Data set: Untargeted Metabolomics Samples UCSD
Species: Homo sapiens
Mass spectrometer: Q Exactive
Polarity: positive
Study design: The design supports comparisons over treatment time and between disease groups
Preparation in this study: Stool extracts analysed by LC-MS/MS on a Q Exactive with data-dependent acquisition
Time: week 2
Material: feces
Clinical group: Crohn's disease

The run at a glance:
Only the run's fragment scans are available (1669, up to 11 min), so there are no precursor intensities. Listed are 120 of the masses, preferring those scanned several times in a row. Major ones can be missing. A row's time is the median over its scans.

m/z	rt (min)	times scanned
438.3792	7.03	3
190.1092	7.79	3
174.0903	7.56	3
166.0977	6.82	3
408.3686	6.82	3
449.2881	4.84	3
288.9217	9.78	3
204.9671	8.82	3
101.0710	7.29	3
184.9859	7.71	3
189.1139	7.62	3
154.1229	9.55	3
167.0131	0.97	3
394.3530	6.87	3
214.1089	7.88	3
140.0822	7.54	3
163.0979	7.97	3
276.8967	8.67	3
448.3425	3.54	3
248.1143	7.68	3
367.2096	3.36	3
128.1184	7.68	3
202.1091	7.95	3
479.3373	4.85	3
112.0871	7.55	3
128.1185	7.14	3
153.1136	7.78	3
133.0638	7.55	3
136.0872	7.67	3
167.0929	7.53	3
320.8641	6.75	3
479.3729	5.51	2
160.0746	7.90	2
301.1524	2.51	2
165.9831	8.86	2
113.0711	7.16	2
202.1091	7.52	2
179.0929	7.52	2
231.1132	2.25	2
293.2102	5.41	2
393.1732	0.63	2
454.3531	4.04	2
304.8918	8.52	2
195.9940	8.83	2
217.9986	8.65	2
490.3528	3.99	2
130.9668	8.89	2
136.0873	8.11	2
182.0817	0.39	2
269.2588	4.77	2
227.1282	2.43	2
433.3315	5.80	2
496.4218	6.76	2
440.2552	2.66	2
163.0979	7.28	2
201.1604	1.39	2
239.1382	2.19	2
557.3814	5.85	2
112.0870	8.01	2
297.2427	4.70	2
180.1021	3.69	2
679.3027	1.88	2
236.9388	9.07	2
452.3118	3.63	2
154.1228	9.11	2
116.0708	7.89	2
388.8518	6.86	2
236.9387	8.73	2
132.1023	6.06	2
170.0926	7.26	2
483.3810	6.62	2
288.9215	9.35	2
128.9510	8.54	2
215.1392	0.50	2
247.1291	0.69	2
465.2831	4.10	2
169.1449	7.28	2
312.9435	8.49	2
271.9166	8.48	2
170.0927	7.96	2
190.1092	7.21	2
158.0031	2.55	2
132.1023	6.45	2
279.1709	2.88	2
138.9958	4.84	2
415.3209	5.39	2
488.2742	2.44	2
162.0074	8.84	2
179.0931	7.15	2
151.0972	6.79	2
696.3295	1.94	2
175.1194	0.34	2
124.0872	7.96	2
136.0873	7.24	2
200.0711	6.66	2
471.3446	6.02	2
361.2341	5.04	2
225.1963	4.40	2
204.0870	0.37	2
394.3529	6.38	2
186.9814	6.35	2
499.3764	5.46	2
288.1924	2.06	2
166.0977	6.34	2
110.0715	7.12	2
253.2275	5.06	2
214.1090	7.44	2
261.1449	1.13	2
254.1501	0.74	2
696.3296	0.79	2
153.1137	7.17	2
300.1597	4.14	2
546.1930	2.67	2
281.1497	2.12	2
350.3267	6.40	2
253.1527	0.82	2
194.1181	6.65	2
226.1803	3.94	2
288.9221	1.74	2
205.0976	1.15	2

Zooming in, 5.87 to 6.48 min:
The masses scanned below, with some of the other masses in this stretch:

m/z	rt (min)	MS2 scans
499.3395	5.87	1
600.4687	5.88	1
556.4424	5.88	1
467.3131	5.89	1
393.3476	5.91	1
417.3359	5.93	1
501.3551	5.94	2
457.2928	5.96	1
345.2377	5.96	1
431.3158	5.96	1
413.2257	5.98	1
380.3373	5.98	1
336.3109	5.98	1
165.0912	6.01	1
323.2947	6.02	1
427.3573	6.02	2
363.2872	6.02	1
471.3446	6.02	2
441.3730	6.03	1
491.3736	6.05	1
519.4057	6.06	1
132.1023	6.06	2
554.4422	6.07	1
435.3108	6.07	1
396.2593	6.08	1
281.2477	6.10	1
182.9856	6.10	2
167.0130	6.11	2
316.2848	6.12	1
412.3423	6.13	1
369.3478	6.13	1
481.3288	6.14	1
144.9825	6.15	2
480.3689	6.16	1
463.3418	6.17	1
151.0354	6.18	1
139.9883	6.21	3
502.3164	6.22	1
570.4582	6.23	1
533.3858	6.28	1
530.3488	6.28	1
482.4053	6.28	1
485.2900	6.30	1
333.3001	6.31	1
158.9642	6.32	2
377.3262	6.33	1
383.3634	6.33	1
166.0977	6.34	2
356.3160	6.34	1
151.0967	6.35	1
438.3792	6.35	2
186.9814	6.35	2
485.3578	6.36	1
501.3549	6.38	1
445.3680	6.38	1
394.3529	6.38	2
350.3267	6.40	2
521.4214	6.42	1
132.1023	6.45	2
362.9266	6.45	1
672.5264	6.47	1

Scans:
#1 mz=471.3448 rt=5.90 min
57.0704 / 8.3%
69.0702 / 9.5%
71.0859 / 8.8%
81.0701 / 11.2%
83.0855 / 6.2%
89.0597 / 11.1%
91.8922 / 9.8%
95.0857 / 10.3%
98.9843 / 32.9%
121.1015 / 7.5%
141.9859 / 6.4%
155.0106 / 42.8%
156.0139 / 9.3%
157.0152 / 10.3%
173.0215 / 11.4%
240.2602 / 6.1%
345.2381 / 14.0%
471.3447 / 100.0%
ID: C28H48NaO4+; most likely C28H48O4 as [M+Na]+. No structure assigned. Another ion of the same compound would help confirm this.
Peak assignments:
  57.0704 C4H9+
  69.0702 C5H9+
  71.0859 C5H11+
  81.0701 C6H9+
  83.0855 C6H11+
  95.0857 C7H11+
  121.1015 C9H13+
  173.0215 C8H6NaO3+
  471.3447 C28H48NaO4+ precursor

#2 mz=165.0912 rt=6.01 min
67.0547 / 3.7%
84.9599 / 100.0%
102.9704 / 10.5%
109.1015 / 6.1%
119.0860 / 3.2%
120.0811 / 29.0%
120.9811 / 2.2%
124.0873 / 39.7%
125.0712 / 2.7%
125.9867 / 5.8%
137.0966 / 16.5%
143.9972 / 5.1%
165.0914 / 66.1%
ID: Mass differences fit CO to 137.0966. Small ions: 137.0966 C9H13O+, 124.0873 C6H10N3+, 120.0811 C8H10N+, 109.1015 C8H13+. Often a marker: 120.0811 (phenylalanine immonium); isomers are possible. No formula scored well. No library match.

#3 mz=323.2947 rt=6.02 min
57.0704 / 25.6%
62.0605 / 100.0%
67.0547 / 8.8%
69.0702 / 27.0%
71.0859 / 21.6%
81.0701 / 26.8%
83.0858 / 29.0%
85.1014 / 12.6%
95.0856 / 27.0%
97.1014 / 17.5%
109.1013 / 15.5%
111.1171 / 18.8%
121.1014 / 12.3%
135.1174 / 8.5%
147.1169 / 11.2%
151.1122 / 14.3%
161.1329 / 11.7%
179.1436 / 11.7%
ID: Composition C21H39O2+; not identified further.
Peak assignments:
  57.0704 C4H9+
  67.0547 C5H7+
  69.0702 C5H9+
  71.0859 C5H11+
  81.0701 C6H9+
  83.0858 C6H11+
  85.1014 C6H13+
  95.0856 C7H11+
  97.1014 C7H13+
  109.1013 C8H13+
  111.1171 C8H15+
  121.1014 C9H13+
  135.1174 C10H15+
  147.1169 C11H15+
  151.1122 C10H15O+
  161.1329 C12H17+
  179.1436 C12H19O+

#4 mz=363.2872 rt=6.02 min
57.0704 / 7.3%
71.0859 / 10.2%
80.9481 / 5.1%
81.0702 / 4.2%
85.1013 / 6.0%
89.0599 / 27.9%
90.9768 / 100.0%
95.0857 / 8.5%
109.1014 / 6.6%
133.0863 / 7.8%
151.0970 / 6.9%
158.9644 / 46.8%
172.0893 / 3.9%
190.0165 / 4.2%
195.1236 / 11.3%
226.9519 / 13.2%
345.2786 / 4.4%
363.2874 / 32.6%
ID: Composition C21H40NaO3+; not identified further. Another ion of the same compound would help confirm this. Some main peaks are unassigned, so the spectrum may be mixed.

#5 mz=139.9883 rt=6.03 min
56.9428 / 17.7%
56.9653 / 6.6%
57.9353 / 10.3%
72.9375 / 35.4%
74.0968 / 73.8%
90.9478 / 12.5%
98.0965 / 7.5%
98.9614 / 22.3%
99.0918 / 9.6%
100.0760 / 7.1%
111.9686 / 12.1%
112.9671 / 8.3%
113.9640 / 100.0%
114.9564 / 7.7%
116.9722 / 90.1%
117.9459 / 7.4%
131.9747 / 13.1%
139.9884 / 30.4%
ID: Reads as inorganic or metal-containing ion.

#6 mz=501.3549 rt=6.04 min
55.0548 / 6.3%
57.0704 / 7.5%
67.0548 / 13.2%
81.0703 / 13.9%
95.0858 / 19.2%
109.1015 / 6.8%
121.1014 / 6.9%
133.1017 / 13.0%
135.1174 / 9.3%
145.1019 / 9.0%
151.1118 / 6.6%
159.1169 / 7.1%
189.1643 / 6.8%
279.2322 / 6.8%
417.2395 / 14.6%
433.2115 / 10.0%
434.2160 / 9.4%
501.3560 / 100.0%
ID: C29H50NaO5+; most likely C29H50O5 as [M+Na]+. No structure assigned. Likely class: Prenol lipids. Another ion of the same compound would help confirm this.
Peak assignments:
  55.0548 C4H7+
  57.0704 C4H9+
  67.0548 C5H7+
  81.0703 C6H9+
  95.0858 C7H11+
  109.1015 C8H13+
  121.1014 C9H13+
  133.1017 C10H13+
  135.1174 C10H15+
  145.1019 C11H13+
  151.1118 C10H15O+
  159.1169 C12H15+
  189.1643 C14H21+
  279.2322 C18H31O2+
  501.3560 C29H50NaO5+ precursor

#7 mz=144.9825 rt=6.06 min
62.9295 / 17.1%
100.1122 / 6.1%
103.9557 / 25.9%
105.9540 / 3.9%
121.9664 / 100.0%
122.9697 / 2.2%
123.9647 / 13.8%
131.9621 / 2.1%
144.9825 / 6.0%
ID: Reads as inorganic or metal-containing ion.

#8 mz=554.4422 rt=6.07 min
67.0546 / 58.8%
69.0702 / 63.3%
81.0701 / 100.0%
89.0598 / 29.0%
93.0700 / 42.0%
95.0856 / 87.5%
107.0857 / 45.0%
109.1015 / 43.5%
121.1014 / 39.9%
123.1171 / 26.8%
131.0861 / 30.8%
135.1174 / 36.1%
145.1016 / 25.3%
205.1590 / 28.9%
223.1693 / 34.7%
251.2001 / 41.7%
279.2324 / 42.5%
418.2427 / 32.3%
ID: C32H60NO6+; most likely C32H56O6 as [M+NH4]+. No structure assigned.
Peak assignments:
  67.0546 C5H7+
  69.0702 C5H9+
  81.0701 C6H9+
  93.0700 C7H9+
  95.0856 C7H11+
  107.0857 C8H11+
  109.1015 C8H13+
  121.1014 C9H13+
  123.1171 C9H15+
  131.0861 C10H11+
  135.1174 C10H15+
  145.1016 C11H13+
  205.1590 C14H21O+
  223.1693 C14H23O2+
  251.2001 C16H27O2+
  279.2324 C18H31O2+

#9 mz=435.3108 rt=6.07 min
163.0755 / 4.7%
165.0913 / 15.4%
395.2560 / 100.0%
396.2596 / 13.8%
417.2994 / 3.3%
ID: Tentative composition C26H43O5+. Another ion of the same compound would help confirm this. Some main peaks are unassigned, so the spectrum may be mixed.

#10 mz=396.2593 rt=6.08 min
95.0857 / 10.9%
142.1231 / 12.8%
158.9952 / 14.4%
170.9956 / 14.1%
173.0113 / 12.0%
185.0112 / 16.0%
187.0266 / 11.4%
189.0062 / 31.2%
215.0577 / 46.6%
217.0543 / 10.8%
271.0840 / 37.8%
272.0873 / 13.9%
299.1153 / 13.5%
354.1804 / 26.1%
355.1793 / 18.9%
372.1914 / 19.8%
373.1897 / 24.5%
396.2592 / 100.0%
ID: Small ions: 142.1231 C8H16NO+, 95.0857 C7H11+. No formula scored well. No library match.

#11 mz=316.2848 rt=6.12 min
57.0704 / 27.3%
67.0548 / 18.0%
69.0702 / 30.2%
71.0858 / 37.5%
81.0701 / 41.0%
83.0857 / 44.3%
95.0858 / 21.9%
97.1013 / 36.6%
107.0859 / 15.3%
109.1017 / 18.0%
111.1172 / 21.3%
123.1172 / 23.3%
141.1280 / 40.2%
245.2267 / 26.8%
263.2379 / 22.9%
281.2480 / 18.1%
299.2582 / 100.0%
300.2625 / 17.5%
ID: C18H38NO3+; most likely C18H34O3 as [M+NH4]+. No structure assigned.
Peak assignments:
  57.0704 C4H9+
  67.0548 C5H7+
  69.0702 C5H9+
  71.0858 C5H11+
  81.0701 C6H9+
  83.0857 C6H11+
  95.0858 C7H11+
  97.1013 C7H13+
  107.0859 C8H11+
  109.1017 C8H13+
  111.1172 C8H15+
  123.1172 C9H15+
  141.1280 C9H17O+
  245.2267 C18H29+
  263.2379 C18H31O+ loss of 2 H2O + NH3
  281.2480 C18H33O2+ loss of H2O + NH3
  299.2582 C18H35O3+ loss of NH3

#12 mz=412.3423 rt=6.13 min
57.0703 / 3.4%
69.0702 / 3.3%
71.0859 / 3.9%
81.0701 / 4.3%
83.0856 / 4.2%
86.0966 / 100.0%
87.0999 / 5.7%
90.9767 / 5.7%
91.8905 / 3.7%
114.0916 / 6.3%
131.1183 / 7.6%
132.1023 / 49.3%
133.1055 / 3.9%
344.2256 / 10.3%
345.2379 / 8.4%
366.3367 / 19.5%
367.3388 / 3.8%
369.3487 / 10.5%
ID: Composition C24H46NO4+; not identified further.
Peak assignments:
  81.0701 C6H9+
  83.0856 C6H11+
  86.0966 C5H12N+
  114.0916 C6H12NO+
  132.1023 C6H14NO2+
  366.3367 C23H44NO2+ loss of CH2O2

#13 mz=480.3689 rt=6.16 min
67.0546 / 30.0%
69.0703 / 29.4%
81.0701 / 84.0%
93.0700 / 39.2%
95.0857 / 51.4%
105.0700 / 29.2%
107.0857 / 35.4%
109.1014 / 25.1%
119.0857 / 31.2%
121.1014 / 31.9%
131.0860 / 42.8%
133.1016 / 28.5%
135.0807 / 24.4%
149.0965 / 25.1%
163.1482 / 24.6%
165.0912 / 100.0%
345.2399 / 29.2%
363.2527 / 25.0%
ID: Tentative composition C28H50NO5+.
Peak assignments:
  67.0546 C5H7+
  69.0703 C5H9+
  81.0701 C6H9+
  93.0700 C7H9+
  95.0857 C7H11+
  105.0700 C8H9+
  107.0857 C8H11+
  109.1014 C8H13+
  119.0857 C9H11+
  121.1014 C9H13+
  131.0860 C10H11+
  133.1016 C10H13+
  135.0807 C9H11O+
  149.0965 C10H13O+
  163.1482 C12H19+
  165.0912 C10H13O2+
  363.2527 C22H35O4+

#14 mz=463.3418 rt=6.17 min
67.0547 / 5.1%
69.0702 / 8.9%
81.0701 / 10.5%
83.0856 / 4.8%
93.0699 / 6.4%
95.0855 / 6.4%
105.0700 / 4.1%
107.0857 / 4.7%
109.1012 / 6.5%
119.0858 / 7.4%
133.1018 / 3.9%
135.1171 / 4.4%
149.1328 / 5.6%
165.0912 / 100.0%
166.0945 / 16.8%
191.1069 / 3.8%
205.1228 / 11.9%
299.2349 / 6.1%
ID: Tentative composition C28H47O5+.
Peak assignments:
  67.0547 C5H7+
  69.0702 C5H9+
  81.0701 C6H9+
  83.0856 C6H11+
  93.0699 C7H9+
  95.0855 C7H11+
  105.0700 C8H9+
  107.0857 C8H11+
  109.1012 C8H13+
  119.0858 C9H11+
  135.1171 C10H15+
  149.1328 C11H17+
  165.0912 C10H13O2+
  205.1228 C13H17O2+

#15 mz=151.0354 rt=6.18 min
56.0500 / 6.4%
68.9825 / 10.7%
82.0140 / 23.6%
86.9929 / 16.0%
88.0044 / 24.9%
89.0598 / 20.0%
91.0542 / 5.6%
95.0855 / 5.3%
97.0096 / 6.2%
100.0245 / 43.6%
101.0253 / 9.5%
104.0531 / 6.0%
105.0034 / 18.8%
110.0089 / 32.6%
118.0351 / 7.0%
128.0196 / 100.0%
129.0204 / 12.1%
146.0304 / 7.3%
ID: Likely magnesium adduct ion: MgC5H7N2O2+.

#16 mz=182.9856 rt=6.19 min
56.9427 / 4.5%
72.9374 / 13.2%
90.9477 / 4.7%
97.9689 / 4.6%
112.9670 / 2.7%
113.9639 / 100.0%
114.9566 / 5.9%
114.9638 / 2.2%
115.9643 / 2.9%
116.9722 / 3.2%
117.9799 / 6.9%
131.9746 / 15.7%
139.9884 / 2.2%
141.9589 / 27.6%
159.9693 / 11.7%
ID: Reads as inorganic or metal-containing ion.

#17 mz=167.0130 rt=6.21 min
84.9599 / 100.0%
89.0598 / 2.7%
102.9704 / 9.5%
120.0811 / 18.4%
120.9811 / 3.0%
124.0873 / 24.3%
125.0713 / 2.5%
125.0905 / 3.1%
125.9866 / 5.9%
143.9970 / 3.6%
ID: Likely calcium adduct ion: CaC5H7N2O2+.

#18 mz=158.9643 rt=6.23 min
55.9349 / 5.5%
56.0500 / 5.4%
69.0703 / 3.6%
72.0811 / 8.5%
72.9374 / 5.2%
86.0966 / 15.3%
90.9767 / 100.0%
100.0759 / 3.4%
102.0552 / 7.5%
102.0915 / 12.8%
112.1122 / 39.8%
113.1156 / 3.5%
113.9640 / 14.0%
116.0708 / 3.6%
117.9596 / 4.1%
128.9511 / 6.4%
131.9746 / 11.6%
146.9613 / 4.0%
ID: Reads as salt cluster ion.

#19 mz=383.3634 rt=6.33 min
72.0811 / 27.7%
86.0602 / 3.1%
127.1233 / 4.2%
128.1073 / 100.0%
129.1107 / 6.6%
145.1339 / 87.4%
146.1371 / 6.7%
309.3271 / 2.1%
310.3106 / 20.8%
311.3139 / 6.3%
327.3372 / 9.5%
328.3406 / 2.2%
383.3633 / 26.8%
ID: C23H47N2O2+; most likely C23H46N2O2 as [M+H]+. No structure assigned.
Peak assignments:
  72.0811 C4H10N+
  127.1233 C7H15N2+
  128.1073 C7H14NO+
  145.1339 C7H17N2O+
  310.3106 C20H40NO+ loss of C3H7NO
  327.3372 C20H43N2O+ loss of C3H4O
  383.3633 C23H47N2O2+ precursor
Candidates for C23H46N2O2 [M+H]+, with the chance of each:
  CCCCCCCCCCCCCCCC(=O)NCCCCNC(=O)CC (in silico), p=0.17
  not listed, p=0.83

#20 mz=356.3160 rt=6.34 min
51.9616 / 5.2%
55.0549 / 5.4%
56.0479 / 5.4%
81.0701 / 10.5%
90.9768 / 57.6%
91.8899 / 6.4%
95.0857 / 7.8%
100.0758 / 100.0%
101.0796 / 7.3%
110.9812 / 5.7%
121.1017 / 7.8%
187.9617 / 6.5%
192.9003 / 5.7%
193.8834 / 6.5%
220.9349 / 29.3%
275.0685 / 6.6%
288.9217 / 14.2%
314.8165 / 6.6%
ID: C21H42NO3+; most likely C21H41NO3 as [M+H]+. No structure assigned.
Peak assignments:
  55.0549 C4H7+
  81.0701 C6H9+
  95.0857 C7H11+
  100.0758 C5H10NO+
  121.1017 C9H13+

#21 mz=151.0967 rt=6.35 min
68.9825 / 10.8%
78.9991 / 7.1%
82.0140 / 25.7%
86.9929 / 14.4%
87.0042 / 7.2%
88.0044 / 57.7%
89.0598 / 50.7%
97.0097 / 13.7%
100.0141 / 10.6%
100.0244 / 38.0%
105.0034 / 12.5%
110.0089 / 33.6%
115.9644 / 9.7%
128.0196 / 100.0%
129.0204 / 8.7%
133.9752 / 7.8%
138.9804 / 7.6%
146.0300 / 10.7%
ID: Composition C6H15O4+; not identified further. Some main peaks are unassigned, so the spectrum may be mixed.

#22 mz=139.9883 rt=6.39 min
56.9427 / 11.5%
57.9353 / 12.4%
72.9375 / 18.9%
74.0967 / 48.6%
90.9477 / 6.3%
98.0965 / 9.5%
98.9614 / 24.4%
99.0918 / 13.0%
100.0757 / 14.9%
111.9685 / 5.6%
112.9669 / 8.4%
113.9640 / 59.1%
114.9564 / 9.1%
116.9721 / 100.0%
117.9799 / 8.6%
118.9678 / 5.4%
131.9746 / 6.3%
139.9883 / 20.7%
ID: Reads as inorganic or metal-containing ion.

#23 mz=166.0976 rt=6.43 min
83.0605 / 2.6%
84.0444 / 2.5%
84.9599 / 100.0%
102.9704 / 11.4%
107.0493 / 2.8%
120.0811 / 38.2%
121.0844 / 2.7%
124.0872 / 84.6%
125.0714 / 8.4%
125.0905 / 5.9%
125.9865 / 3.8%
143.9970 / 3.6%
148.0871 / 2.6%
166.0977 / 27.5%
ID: C8H12N3O+; most likely C8H11N3O as [M+H]+. No structure assigned.

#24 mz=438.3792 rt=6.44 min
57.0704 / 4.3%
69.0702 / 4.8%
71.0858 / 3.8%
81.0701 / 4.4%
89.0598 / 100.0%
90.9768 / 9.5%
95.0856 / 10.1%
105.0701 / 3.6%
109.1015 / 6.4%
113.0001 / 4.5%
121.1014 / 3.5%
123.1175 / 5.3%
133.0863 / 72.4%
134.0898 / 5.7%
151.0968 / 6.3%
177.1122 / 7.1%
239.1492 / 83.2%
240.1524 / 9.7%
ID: C23H52NO6+; most likely C23H48O6 as [M+NH4]+. No structure assigned. Likely class: Organooxygen compounds.
Peak assignments:
  57.0704 C4H9+
  69.0702 C5H9+
  81.0701 C6H9+
  95.0856 C7H11+
  109.1015 C8H13+
  123.1175 C9H15+
  151.0968 C6H15O4+
  239.1492 C10H23O6+
Candidates for C23H48O6 [M+NH4]+, with the chance of each:
  2-[2-[2-[2-(2-tridecoxyethoxy)ethoxy]ethoxy]ethoxy]ethanol, CCCCCCCCCCCCCOCCOCCOCCOCCOCCO, p=0.13
  CCCCCCCCCCCC(C)OCCOCCOCCOCCOCCO (in silico), p=0.08
  CCCCCCCC(CCCCC)OCCOCCOCCOCCOCCO, p=0.03
  not listed, p=0.76

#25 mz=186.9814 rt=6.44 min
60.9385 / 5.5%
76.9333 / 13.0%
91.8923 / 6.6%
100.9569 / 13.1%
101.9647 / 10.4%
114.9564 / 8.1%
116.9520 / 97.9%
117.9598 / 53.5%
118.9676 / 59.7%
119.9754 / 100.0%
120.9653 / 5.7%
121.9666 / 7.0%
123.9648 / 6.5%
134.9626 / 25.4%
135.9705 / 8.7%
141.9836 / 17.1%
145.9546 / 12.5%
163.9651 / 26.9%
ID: Reads as inorganic or metal-containing ion.

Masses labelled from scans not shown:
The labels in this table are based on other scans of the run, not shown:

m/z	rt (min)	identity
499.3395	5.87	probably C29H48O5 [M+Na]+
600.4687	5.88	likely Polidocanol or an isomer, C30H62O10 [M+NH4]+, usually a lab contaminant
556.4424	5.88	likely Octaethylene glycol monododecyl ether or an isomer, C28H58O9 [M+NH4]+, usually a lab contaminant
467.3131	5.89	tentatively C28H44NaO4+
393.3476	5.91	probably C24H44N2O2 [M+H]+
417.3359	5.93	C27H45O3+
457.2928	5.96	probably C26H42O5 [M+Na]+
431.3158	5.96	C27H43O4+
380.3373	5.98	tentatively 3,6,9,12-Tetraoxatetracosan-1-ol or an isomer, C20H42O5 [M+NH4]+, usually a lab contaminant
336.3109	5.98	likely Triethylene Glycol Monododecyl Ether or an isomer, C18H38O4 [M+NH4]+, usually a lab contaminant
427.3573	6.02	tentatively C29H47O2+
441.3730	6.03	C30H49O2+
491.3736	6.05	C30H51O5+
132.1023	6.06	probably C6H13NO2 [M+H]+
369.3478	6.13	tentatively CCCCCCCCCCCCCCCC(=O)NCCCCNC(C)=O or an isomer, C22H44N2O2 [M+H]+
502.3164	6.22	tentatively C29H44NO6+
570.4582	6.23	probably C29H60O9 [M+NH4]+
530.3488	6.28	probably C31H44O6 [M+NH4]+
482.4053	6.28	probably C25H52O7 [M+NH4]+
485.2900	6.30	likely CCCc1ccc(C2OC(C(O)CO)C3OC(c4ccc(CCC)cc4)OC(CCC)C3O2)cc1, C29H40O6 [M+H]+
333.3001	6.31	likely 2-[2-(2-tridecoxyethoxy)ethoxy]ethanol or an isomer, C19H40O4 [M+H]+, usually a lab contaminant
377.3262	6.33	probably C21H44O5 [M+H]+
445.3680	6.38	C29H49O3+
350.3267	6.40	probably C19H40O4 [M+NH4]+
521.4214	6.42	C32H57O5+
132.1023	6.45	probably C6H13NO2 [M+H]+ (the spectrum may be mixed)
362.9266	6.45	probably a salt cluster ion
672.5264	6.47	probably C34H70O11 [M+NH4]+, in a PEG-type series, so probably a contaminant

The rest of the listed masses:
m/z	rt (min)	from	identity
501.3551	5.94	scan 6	probably C29H50O5 [M+Na]+
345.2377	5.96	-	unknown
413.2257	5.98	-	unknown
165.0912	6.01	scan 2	unknown
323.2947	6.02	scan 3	C21H39O2+
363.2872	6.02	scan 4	probably C21H40NaO3+ (the spectrum may be mixed)
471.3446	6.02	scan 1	probably C28H48O4 [M+Na]+
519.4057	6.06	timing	probably [M+H-H2O]+ of the molecule that gives 554.4422 (C32H56O6)
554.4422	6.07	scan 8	probably C32H56O6 [M+NH4]+
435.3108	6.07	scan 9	tentatively C26H43O5+ (the spectrum may be mixed)
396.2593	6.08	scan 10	unknown
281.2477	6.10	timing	probably [M+H-H2O]+ of the molecule that gives 316.2848 (C18H34O3)
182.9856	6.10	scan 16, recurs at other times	probably an inorganic or metal-containing ion (perhaps background, or a peak's tail)
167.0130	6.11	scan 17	probably a calcium adduct ion
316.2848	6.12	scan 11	probably C18H34O3 [M+NH4]+
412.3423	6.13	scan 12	C24H46NO4+
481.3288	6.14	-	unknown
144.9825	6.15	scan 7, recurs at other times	probably an inorganic or metal-containing ion (perhaps background, or a peak's tail)
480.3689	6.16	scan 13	tentatively C28H50NO5+
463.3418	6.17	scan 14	tentatively C28H47O5+
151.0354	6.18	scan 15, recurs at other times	probably a magnesium adduct ion (perhaps background, or a peak's tail)
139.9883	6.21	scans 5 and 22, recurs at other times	probably an inorganic or metal-containing ion (perhaps background, or a peak's tail)
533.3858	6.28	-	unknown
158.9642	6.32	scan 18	probably a salt cluster ion
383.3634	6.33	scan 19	probably C23H46N2O2 [M+H]+
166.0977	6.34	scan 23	probably C8H11N3O [M+H]+
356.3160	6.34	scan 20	probably C21H41NO3 [M+H]+
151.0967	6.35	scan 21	probably C6H15O4+ (the spectrum may be mixed)
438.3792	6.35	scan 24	probably C23H48O6 [M+NH4]+
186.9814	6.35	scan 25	probably an inorganic or metal-containing ion
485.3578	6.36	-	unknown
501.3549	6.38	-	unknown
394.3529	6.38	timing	probably [M+NH4]+ of the molecule that gives 377.3262 (C21H44O5)

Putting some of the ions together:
- At 6.07 min, 2 masses probably come from one molecule, C32H56O6: 554.4422 [M+NH4]+ and 519.4057 [M+H-H2O]+.
- At 6.12 min, 2 masses probably come from one molecule, C18H34O3: 316.2848 [M+NH4]+ and 281.2477 [M+H-H2O]+.
- At 6.33 min, 2 masses probably come from one molecule, C21H44O5: 377.3262 [M+H]+ and 394.3529 [M+NH4]+.